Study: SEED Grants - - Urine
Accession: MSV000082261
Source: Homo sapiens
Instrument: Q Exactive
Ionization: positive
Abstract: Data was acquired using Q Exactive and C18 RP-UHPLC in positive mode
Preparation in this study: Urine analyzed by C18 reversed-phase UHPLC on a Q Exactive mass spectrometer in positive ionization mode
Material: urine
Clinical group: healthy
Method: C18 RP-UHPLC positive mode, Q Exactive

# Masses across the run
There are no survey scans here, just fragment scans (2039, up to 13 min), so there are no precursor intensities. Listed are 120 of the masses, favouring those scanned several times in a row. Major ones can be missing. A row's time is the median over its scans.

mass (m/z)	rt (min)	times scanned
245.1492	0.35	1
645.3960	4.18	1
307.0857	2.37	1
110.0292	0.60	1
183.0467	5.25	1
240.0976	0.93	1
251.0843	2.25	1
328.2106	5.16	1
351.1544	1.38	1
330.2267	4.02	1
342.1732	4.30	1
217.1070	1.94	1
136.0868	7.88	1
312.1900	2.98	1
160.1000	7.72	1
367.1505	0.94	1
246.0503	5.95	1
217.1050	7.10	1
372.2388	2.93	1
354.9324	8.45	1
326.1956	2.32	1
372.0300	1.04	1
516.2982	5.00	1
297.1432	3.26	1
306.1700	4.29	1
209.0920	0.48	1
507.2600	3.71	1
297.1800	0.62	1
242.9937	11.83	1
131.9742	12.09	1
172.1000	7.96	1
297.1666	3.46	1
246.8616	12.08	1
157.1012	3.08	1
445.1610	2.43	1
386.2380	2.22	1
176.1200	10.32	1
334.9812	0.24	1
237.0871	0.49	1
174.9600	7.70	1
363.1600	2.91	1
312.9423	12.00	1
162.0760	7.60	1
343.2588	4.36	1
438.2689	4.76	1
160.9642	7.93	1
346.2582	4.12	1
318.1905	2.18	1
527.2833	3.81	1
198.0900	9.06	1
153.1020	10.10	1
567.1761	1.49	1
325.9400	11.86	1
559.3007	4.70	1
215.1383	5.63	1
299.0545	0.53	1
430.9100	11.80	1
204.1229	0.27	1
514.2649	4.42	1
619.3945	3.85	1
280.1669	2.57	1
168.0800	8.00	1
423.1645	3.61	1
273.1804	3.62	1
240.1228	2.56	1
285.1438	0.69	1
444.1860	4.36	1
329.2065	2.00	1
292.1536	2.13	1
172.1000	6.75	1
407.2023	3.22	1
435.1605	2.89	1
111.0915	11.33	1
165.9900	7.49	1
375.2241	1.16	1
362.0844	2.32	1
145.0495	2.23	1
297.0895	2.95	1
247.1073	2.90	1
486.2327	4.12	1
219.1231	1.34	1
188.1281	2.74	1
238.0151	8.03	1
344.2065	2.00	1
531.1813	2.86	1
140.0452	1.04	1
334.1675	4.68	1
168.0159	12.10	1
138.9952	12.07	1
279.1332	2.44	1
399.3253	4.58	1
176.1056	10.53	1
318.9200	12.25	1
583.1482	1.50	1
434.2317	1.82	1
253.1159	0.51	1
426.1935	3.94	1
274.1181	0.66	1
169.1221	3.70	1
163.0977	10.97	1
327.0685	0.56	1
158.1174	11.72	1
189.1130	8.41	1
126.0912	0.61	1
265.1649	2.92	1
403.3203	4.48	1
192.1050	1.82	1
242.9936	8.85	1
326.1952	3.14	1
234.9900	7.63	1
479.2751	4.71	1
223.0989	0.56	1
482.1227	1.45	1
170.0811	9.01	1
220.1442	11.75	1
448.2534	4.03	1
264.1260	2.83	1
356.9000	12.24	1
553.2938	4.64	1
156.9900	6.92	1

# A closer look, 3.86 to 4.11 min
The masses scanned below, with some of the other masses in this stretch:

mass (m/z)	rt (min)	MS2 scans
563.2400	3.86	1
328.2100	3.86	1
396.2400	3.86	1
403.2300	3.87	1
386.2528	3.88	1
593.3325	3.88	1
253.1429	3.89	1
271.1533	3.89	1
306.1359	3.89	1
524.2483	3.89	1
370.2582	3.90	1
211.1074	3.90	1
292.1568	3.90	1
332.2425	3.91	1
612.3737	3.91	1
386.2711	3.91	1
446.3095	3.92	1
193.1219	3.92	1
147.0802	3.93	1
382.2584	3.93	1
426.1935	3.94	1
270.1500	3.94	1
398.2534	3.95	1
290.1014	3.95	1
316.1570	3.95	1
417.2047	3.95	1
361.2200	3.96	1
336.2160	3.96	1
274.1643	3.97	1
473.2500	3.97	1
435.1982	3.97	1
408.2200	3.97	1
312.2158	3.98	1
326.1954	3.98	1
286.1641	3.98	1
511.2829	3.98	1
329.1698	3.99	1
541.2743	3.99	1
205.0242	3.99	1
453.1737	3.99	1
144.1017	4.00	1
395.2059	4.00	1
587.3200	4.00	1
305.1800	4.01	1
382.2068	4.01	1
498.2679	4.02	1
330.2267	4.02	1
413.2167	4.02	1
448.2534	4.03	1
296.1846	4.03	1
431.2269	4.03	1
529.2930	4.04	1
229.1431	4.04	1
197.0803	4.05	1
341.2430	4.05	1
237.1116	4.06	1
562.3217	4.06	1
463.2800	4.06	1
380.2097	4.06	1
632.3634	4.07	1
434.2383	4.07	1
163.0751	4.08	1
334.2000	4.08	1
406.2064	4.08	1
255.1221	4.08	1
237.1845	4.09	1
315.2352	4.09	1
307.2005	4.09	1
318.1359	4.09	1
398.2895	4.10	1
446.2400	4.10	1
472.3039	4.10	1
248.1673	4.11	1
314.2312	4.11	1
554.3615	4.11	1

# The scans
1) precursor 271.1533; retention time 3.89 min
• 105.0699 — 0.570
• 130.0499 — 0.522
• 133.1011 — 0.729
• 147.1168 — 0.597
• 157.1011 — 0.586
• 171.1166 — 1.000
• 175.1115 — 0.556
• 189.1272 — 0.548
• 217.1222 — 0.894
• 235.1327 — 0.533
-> Ion C14H23O5+, likely [M+H]+ of C14H22O5; structure open. Estimated probability 0.76.
Annotated peaks: m/z 105.0699 C8H9+; m/z 133.1011 C10H13+; m/z 147.1168 C11H15+; m/z 157.1011 C12H13+; m/z 171.1166 C13H15+; m/z 175.1115 C12H15O+; m/z 189.1272 C13H17O+; m/z 217.1222 C14H17O2+ (loss of 3 H2O); m/z 235.1327 C14H19O3+ (loss of 2 H2O)

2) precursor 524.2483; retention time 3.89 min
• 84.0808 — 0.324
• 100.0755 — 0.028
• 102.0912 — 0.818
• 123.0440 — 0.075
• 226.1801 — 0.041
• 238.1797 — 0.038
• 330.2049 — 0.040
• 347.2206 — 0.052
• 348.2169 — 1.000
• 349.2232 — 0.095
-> Ion C26H38NO10+, likely [M+H]+ of C26H37NO10; structure open. Estimated probability 0.73.
Annotated peaks: m/z 84.0808 C5H10N+; m/z 102.0912 C5H12NO+; m/z 123.0440 C7H7O2+; m/z 226.1801 C13H24NO2+; m/z 330.2049 C20H28NO3+; m/z 347.2206 C21H31O4+; m/z 348.2169 C20H30NO4+

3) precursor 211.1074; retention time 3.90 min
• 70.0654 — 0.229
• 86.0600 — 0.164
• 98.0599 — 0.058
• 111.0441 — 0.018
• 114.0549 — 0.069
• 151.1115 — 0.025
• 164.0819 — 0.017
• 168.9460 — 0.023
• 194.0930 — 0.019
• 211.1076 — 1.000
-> [M+H]+ of C10H14N2O3; a weak lead is Cyclic-Pro-hyp, O=C1C2CC(O)CN2C(=O)C2CCCN12 or something close to it. Estimated probability 0.60.
Annotated peaks: m/z 70.0654 C4H8N+; m/z 86.0600 C4H8NO+; m/z 98.0599 C5H8NO+; m/z 111.0441 C6H7O2+; m/z 114.0549 C5H8NO2+ (loss of C5H7NO); m/z 211.1076 C10H15N2O3+ precursor

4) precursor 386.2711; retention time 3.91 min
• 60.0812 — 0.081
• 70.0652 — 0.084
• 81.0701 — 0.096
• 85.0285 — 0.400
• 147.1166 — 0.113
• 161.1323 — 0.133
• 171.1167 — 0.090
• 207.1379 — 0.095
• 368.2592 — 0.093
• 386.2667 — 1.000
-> Tentative formulas, best first: C21H40NO3S+, score 0.72. Top candidate: [M+H]+ of C21H39NO3S. Assuming C21H40NO3S+: assigned ions: 207.1379 C13H19O2+, 171.1167 C13H15+, 161.1323 C12H17+, 147.1166 C11H15+, 85.0285 C4H5O2+, 81.0701 C6H9+, 70.0652 C4H8N+, 60.0812 C3H10N+.

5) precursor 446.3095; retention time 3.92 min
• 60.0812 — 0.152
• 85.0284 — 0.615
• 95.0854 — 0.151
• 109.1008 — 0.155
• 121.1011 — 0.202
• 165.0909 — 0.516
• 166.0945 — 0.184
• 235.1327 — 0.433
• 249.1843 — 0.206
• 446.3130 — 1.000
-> Low-mass fragments fit 121.1011 C9H13+, 109.1008 C8H13+, 95.0854 C7H11+, 85.0284 C4H5O2+, 60.0812 C3H10N+. Tentative formulas, best first: C23H44NO7+, score 0.29.

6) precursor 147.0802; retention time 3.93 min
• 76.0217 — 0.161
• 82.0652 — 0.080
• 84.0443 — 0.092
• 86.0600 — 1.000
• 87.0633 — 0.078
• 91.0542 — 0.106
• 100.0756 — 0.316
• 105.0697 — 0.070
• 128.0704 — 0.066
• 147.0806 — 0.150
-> Tentative composition C10H11O+. Much of the strong signal is not assigned to this ion.

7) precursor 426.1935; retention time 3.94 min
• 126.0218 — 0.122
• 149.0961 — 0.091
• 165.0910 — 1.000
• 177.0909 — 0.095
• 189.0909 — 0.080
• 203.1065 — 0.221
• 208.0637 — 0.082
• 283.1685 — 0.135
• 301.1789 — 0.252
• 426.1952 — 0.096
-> Ion C21H32NO6S+, likely [M+H]+ of C21H31NO6S; structure open. Estimated probability 0.82.
Annotated peaks: m/z 126.0218 C2H8NO3S+; m/z 149.0961 C10H13O+; m/z 165.0910 C10H13O2+; m/z 177.0909 C11H13O2+; m/z 189.0909 C12H13O2+; m/z 203.1065 C13H15O2+; m/z 208.0637 C7H14NO4S+; m/z 283.1685 C19H23O2+; m/z 301.1789 C19H25O3+; m/z 426.1952 C21H32NO6S+ precursor

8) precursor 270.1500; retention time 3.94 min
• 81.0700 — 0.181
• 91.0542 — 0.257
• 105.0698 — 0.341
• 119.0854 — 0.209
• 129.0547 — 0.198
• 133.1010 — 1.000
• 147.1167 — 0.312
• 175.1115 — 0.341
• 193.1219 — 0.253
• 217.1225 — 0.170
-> Tentative composition C17H20NO2+. This ion alone may not settle the call. Estimated probability 0.74.
Annotated peaks: m/z 81.0700 C6H9+; m/z 91.0542 C7H7+; m/z 105.0698 C8H9+; m/z 119.0854 C9H11+; m/z 133.1010 C10H13+; m/z 147.1167 C11H15+; m/z 175.1115 C12H15O+ (loss of C5H5NO); m/z 193.1219 C12H17O2+ (loss of C5H3N); m/z 217.1225 C14H17O2+ (loss of C3H3N)

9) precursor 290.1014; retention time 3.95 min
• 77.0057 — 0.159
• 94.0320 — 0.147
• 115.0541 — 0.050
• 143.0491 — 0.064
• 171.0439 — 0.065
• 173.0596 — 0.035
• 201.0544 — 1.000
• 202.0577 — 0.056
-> Tentative composition C15H16NO5+. Estimated probability 0.75.
Annotated peaks: m/z 115.0541 C9H7+; m/z 143.0491 C10H7O+; m/z 171.0439 C11H7O2+; m/z 201.0544 C12H9O3+ (loss of C3H7NO2)

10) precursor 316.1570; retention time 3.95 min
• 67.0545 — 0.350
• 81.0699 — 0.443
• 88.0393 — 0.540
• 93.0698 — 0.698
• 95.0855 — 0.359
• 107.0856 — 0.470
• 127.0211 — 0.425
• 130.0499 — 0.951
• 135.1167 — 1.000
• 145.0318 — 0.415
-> Tentative composition C15H26NO4S+. The call may need more than this one scan. Estimated probability 0.58.
Annotated peaks: m/z 67.0545 C5H7+; m/z 81.0699 C6H9+; m/z 88.0393 C3H6NO2+; m/z 93.0698 C7H9+; m/z 95.0855 C7H11+; m/z 107.0856 C8H11+; m/z 127.0211 C6H7OS+; m/z 130.0499 C5H8NO3+; m/z 135.1167 C10H15+; m/z 145.0318 C6H9O2S+

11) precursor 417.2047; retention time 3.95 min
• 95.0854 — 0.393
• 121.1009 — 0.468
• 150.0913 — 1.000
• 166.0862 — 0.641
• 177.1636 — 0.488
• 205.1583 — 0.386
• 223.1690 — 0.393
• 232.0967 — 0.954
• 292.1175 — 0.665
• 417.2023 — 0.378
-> Low-mass fragments fit 150.0913 C9H12NO+, 121.1009 C9H13+, 95.0854 C7H11+.

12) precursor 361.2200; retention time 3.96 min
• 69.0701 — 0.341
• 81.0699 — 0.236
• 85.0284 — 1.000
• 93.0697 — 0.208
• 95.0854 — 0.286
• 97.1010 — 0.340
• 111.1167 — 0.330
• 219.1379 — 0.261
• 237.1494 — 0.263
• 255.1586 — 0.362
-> Tentative composition C18H33O7+. A better scan would help confirm this. Estimated probability 0.71.
Annotated peaks: m/z 69.0701 C5H9+; m/z 81.0699 C6H9+; m/z 85.0284 C4H5O2+; m/z 93.0697 C7H9+; m/z 95.0854 C7H11+; m/z 97.1010 C7H13+; m/z 111.1167 C8H15+; m/z 255.1586 C14H23O4+

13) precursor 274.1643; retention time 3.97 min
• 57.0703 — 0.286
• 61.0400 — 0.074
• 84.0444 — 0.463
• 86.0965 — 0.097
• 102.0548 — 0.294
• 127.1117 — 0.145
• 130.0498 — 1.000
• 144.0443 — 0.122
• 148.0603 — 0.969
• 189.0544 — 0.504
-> [M+H]+ of C13H23NO5, probably Glu-C8:0, CCCCCCCC(=O)NC(CCC(=O)O)C(=O)O. Estimated probability 0.80. Class: Carboxylic acids and derivatives.
Structure candidates for C13H23NO5 [M+H]+, most likely first: Glu-C8:0, CCCCCCCC(=O)NC(CCC(=O)O)C(=O)O, p=0.80; not listed, p=0.20
Annotated peaks: m/z 57.0703 C4H9+ (*CCCC); m/z 84.0444 C4H6NO+; m/z 86.0965 C5H12N+; m/z 102.0548 C4H8NO2+; m/z 127.1117 C8H15O+ (*C(=O)CCCCCCC); m/z 130.0498 C5H8NO3+; m/z 144.0443 C9H6NO+; m/z 148.0603 C5H10NO4+ (*NC(CCC(=O)O)C(=O)O)

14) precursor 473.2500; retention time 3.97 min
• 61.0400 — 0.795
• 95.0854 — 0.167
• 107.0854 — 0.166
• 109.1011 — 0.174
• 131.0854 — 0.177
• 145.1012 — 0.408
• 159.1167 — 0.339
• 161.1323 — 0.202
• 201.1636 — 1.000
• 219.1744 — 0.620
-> Low-mass fragments fit 161.1323 C12H17+, 159.1167 C12H15+, 145.1012 C11H13+, 131.0854 C10H11+, 109.1011 C8H13+, 107.0854 C8H11+, 95.0854 C7H11+. Tentative formulas, best first: C22H37N2O9+, score 0.15.

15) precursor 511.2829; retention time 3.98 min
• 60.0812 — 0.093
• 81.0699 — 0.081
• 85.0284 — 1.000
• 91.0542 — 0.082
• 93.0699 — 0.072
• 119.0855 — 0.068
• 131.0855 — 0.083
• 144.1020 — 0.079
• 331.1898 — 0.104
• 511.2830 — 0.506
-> Low-mass fragments fit 144.1020 C7H14NO2+, 131.0855 C10H11+, 119.0855 C9H11+, 93.0699 C7H9+, 91.0542 C7H7+, 85.0284 C4H5O2+, 81.0699 C6H9+, 60.0812 C3H10N+. Tentative formulas, best first: C26H43N2O6S+, score 0.47.

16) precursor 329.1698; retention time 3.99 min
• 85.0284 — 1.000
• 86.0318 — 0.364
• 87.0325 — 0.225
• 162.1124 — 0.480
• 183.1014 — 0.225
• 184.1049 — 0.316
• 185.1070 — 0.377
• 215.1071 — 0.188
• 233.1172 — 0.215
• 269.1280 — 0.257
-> Low-mass fragments fit 162.1124 C7H16NO3+, 85.0284 C4H5O2+. Tentative formulas, best first: C15H25N2O6+, score 0.17.

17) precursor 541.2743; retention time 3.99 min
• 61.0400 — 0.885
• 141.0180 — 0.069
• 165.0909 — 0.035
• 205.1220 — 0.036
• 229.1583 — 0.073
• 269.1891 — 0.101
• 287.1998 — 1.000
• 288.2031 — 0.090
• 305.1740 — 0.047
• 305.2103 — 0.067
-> Tentative formulas, best first: C26H41N2O10+, score 0.44.

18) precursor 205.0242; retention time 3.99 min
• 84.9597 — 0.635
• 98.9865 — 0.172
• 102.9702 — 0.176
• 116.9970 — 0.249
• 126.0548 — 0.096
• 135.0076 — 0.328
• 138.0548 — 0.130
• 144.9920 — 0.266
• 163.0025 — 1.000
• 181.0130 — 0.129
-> Probably not a sample metabolite as such: calcium adduct ion, CaC3H9N4O4+. Estimated probability 0.82.

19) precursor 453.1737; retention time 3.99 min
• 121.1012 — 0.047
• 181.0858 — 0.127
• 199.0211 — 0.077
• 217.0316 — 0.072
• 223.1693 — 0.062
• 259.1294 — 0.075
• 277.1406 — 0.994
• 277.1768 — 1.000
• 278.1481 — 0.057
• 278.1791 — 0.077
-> Ion formula C22H29O10+; adduct and structure open. A better scan would help confirm this. Much of the strong signal is not assigned to this ion.

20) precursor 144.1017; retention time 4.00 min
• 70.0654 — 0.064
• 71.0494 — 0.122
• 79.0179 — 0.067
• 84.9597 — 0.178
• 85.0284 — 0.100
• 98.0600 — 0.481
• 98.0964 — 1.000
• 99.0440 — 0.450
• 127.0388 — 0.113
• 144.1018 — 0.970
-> Ion formula C7H14NO2+; adduct and structure open. Estimated probability 1.00.
Annotated peaks: m/z 70.0654 C4H8N+ (loss of C3H6O2); m/z 71.0494 C4H7O+ (loss of C3H7NO); m/z 79.0179 C5H3O+; m/z 85.0284 C4H5O2+ (loss of C3H9N); m/z 98.0600 C5H8NO+ (loss of C2H6O); m/z 98.0964 C6H12N+ (loss of CH2O2); m/z 99.0440 C5H7O2+ (loss of C2H7N); m/z 144.1018 C7H14NO2+ precursor

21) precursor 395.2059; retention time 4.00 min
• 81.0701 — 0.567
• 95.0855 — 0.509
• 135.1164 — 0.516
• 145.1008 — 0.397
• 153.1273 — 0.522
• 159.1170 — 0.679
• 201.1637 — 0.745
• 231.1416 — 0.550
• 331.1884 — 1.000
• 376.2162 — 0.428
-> Tentative composition C21H31O7+. Estimated probability 0.81.
Annotated peaks: m/z 81.0701 C6H9+; m/z 95.0855 C7H11+; m/z 135.1164 C10H15+; m/z 145.1008 C11H13+; m/z 153.1273 C10H17O+; m/z 159.1170 C12H15+; m/z 201.1637 C15H21+

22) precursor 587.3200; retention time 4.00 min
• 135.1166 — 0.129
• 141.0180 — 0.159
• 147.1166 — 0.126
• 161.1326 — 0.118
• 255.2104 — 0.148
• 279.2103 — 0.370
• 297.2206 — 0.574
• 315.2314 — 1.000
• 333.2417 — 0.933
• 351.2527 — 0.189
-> Low-mass fragments fit 161.1326 C12H17+, 147.1166 C11H15+, 135.1166 C10H15+.

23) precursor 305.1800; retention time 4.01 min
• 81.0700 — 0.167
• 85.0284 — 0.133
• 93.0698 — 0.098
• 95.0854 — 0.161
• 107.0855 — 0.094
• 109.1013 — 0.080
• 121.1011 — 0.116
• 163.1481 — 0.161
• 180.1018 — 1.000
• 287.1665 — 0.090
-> Low-mass fragments fit 109.1013 C8H13+, 95.0854 C7H11+, 93.0698 C7H9+, 85.0284 C4H5O2+, 81.0700 C6H9+.

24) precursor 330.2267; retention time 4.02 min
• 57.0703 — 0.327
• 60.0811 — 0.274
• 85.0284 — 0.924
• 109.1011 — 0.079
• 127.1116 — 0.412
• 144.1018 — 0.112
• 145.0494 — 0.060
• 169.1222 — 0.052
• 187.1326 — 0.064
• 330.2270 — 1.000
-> Fragments are those of a acylcarnitine. Mass fits CAR 10:1;O, C17H31NO5, as [M+H]+.
Annotated peaks: m/z 57.0703 C4H9+; m/z 60.0811 C3H10N+; m/z 85.0284 C4H5O2+; m/z 109.1011 C8H13+; m/z 127.1116 C8H15O+; m/z 144.1018 C7H14NO2+; m/z 145.0494 C6H9O4+; m/z 169.1222 C10H17O2+; m/z 187.1326 C10H19O3+; m/z 330.2270 C17H32NO5+ precursor

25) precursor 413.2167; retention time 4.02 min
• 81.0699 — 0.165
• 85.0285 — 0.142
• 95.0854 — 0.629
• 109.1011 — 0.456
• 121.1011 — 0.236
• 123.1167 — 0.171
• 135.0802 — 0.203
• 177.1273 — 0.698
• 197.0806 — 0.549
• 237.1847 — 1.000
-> Ion C21H33O8+, likely [M+H]+ of C21H32O8; structure open. Estimated probability 0.81.
Annotated peaks: m/z 81.0699 C6H9+; m/z 85.0285 C4H5O2+; m/z 95.0854 C7H11+; m/z 109.1011 C8H13+; m/z 121.1011 C9H13+; m/z 123.1167 C9H15+; m/z 135.0802 C9H11O+; m/z 177.1273 C12H17O+; m/z 197.0806 C10H13O4+; m/z 237.1847 C15H25O2+

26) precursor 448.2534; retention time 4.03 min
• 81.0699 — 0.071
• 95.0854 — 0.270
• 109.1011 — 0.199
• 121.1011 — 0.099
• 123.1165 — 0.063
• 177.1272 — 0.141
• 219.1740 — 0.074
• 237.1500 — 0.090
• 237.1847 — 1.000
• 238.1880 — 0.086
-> Ion C21H38NO9+, likely [M+NH4]+ of C21H34O9; structure open. Estimated probability 0.81.
Annotated peaks: m/z 81.0699 C6H9+; m/z 95.0854 C7H11+; m/z 109.1011 C8H13+; m/z 121.1011 C9H13+; m/z 123.1165 C9H15+; m/z 177.1272 C12H17O+; m/z 219.1740 C15H23O+; m/z 237.1847 C15H25O2+

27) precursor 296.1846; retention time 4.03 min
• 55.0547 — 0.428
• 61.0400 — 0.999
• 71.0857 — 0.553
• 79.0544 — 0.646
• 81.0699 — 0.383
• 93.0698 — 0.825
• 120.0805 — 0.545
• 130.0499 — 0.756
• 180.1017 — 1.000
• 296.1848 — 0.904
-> Tentative composition C16H26NO4+. A better scan would help confirm this. Estimated probability 0.64.
Annotated peaks: m/z 55.0547 C4H7+; m/z 71.0857 C5H11+; m/z 79.0544 C6H7+; m/z 81.0699 C6H9+; m/z 93.0698 C7H9+; m/z 120.0805 C8H10N+; m/z 130.0499 C5H8NO3+; m/z 180.1017 C10H14NO2+; m/z 296.1848 C16H26NO4+ precursor

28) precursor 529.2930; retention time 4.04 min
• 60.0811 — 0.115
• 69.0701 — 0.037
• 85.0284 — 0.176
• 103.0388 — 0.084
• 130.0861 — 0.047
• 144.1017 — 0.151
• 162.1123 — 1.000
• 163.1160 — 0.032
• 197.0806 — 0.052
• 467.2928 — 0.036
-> Low-mass fragments fit 162.1123 C7H16NO3+, 144.1017 C7H14NO2+, 103.0388 C4H7O3+, 85.0284 C4H5O2+, 60.0811 C3H10N+. Tentative formulas, best first: C26H45N2O7S+, score 0.41.

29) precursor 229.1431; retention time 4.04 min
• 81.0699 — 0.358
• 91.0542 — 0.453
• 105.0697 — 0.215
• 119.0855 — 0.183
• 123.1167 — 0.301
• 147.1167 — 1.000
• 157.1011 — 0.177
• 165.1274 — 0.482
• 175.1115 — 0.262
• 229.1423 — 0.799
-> Losses from the precursor: 3 H2O to 175.1115, CH2O2 + H2O to 165.1274. Low-mass fragments fit 165.1274 C11H17O+, 123.1167 C9H15+, 81.0699 C6H9+.

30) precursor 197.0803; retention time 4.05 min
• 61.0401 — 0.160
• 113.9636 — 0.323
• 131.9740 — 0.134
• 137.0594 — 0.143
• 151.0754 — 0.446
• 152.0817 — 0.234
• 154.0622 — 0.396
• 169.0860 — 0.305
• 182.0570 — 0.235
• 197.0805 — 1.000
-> [M+H]+ of C10H12O4; best candidate, uncertain: Cantharidin, CC12C(=O)OC(=O)C1(C)C1CCC2O1. Estimated probability 0.58.
Structure candidates for C10H12O4 [M+H]+, most likely first: Cantharidin, CC12C(=O)OC(=O)C1(C)C1CCC2O1, p=0.58; 5-methyl-4-(2-methyl-5-oxooxolan-3-yl)-3H-furan-2-one, CC1=C(C2CC(=O)OC2C)CC(=O)O1, p=0.10; 3,8a-dimethyl-7,8-dihydro-4aH-pyrano[4,3-b]pyran-2,5-dione, CC1=CC2C(=O)OCCC2(C)OC1=O, p=0.04; not listed, p=0.28
Annotated peaks: m/z 137.0594 C8H9O2+ (loss of C2H4O2); m/z 151.0754 C9H11O2+ (loss of CH2O2); m/z 154.0622 C8H10O3+•; m/z 169.0860 C9H13O3+ (loss of CO); m/z 182.0570 C9H10O4+•; m/z 197.0805 C10H13O4+ precursor

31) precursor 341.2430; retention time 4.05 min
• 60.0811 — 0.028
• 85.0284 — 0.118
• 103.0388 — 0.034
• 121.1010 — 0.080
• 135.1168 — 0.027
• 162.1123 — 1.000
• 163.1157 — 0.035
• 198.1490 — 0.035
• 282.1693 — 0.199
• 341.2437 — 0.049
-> Ion C18H33N2O4+, likely [M+H]+ of C18H32N2O4; structure open. Estimated probability 0.71.
Annotated peaks: m/z 85.0284 C4H5O2+; m/z 121.1010 C9H13+; m/z 162.1123 C7H16NO3+; m/z 282.1693 C15H24NO4+ (loss of C3H9N); m/z 341.2437 C18H33N2O4+ precursor

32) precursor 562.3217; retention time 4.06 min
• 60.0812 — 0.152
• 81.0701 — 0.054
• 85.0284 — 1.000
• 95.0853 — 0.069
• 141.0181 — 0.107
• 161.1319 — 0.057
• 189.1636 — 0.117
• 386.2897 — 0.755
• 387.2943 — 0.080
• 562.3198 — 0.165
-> Ion C27H48NO11+, likely [M+H]+ of C27H47NO11; structure open. Estimated probability 0.81.
Annotated peaks: m/z 60.0812 C3H10N+; m/z 81.0701 C6H9+; m/z 85.0284 C4H5O2+; m/z 95.0853 C7H11+; m/z 141.0181 C6H5O4+; m/z 161.1319 C12H17+; m/z 189.1636 C14H21+; m/z 386.2897 C21H40NO5+; m/z 562.3198 C27H48NO11+ precursor

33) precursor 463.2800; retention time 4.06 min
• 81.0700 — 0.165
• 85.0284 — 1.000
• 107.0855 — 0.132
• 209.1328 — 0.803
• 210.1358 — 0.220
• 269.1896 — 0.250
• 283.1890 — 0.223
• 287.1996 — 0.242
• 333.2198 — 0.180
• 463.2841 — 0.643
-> Low-mass fragments fit 107.0855 C8H11+, 85.0284 C4H5O2+, 81.0700 C6H9+. Tentative formulas, best first: C25H39N2O6+, score 0.44.

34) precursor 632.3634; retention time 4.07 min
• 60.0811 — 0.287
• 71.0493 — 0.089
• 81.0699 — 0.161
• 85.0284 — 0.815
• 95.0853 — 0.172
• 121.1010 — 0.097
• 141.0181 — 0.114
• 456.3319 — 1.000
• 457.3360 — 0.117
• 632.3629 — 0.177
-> Losses from the precursor: C6H8O6 to 456.3319. Tentative formulas, best first: C31H54NO12+, score 0.59. Assuming C31H54NO12+: fragments: 456.3319 C25H46NO6+, 141.0181 C6H5O4+, 121.1010 C9H13+, 95.0853 C7H11+, 85.0284 C4H5O2+, 81.0699 C6H9+, 71.0493 C4H7O+.

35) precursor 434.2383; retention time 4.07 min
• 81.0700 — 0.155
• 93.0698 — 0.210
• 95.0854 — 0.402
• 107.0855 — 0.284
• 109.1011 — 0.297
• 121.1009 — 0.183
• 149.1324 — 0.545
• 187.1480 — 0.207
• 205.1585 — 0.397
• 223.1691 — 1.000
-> Ion C20H36NO9+, likely [M+NH4]+ of C20H32O9; structure open. Estimated probability 0.78.
Annotated peaks: m/z 81.0700 C6H9+; m/z 93.0698 C7H9+; m/z 95.0854 C7H11+; m/z 107.0855 C8H11+; m/z 109.1011 C8H13+; m/z 121.1009 C9H13+; m/z 149.1324 C11H17+; m/z 187.1480 C14H19+; m/z 205.1585 C14H21O+; m/z 223.1691 C14H23O2+

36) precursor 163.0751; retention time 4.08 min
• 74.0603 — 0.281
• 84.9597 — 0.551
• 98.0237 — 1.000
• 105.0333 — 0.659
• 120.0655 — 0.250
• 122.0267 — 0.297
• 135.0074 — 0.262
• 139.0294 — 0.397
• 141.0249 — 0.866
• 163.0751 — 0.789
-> Unknown.

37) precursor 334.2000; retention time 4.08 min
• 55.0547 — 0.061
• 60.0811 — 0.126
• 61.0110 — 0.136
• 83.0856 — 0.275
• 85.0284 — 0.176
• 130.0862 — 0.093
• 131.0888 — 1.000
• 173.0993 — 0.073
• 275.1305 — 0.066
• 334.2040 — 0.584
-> Low-mass fragments fit 130.0862 C6H12NO2+, 85.0284 C4H5O2+, 83.0856 C6H11+, 60.0811 C3H10N+, 55.0547 C4H7+.

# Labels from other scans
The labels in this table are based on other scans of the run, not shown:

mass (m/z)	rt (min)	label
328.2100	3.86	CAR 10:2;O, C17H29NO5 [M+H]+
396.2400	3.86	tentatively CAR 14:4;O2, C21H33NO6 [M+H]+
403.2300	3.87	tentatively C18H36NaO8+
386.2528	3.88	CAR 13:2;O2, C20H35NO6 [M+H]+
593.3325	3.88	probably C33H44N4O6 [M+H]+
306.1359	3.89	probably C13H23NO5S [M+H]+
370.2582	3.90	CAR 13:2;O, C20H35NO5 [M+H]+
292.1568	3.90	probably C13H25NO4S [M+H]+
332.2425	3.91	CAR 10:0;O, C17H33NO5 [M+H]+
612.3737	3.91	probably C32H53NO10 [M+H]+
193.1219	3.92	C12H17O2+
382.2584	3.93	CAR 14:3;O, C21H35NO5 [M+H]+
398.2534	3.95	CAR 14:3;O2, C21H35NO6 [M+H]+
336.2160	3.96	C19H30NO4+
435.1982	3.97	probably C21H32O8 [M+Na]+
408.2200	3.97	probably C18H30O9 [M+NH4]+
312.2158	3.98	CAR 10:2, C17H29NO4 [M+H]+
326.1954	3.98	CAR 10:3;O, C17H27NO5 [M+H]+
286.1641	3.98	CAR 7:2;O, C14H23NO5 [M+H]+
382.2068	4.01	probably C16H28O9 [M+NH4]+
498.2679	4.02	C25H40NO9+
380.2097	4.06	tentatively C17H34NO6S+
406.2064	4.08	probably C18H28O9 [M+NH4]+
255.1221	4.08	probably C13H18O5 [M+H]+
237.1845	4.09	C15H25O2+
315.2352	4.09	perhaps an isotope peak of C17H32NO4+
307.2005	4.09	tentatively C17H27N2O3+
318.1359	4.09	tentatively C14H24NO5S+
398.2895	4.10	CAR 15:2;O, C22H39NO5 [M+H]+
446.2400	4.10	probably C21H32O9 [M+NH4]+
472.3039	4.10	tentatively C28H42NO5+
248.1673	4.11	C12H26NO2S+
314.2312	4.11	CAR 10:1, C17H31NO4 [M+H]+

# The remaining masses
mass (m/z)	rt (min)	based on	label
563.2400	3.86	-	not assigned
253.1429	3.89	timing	probably [M+H-H2O]+ of the molecule that gives 271.1533 (C14H22O5)
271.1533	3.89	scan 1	probably C14H22O5 [M+H]+
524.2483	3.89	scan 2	probably C26H37NO10 [M+H]+
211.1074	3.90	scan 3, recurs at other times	tentatively Cyclic-Pro-hyp or an isomer, C10H14N2O3 [M+H]+ (perhaps background, or a peak's tail)
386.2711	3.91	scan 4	not assigned
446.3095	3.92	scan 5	not assigned
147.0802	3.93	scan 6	tentatively C10H11O+ (the spectrum may be mixed)
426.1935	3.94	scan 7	probably C21H31NO6S [M+H]+
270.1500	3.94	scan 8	tentatively C17H20NO2+
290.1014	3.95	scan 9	tentatively C15H16NO5+
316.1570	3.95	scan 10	tentatively C15H26NO4S+
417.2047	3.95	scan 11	not assigned
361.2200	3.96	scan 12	tentatively C18H33O7+
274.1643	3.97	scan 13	likely Glu-C8:0, C13H23NO5 [M+H]+
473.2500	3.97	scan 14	not assigned
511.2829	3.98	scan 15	not assigned
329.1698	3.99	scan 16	not assigned
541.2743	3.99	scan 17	not assigned
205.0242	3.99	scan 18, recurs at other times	probably a calcium adduct ion (perhaps background, or a peak's tail)
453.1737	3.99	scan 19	probably C22H29O10+ (the spectrum may be mixed)
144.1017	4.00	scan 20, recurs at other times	C7H14NO2+ (perhaps background, or a peak's tail)
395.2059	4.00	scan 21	tentatively C21H31O7+
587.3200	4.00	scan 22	not assigned
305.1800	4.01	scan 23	not assigned
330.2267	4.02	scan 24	CAR 10:1;O, C17H31NO5 [M+H]+
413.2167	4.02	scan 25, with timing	probably [M+H-H2O]+ of the molecule that gives 448.2534 (C21H34O9)
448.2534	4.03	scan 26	probably C21H34O9 [M+NH4]+
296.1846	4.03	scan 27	tentatively C16H26NO4+
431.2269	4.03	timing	probably [M+H]+ of the molecule that gives 448.2534 (C21H34O9)
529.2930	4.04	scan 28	not assigned
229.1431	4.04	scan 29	not assigned
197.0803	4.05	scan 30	tentatively Cantharidin, C10H12O4 [M+H]+
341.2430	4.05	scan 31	probably C18H32N2O4 [M+H]+
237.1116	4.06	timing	probably [M+H-H2O]+ of the molecule that gives 255.1221 (C13H18O5)
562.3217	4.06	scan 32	probably C27H47NO11 [M+H]+
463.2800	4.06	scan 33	not assigned
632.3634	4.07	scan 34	not assigned
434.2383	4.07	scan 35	probably C20H32O9 [M+NH4]+
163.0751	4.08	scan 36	not assigned
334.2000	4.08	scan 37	not assigned
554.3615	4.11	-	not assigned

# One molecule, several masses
- At 3.89 min, 2 masses probably come from one molecule, C14H22O5: 271.1533 [M+H]+ and 253.1429 [M+H-H2O]+.
- At 4.03 min, 3 masses probably come from one molecule, C21H34O9: 448.2534 [M+NH4]+, 431.2269 [M+H]+ and 413.2167 [M+H-H2O]+.
- At 4.08 min, 2 masses probably come from one molecule, C13H18O5: 255.1221 [M+H]+ and 237.1116 [M+H-H2O]+.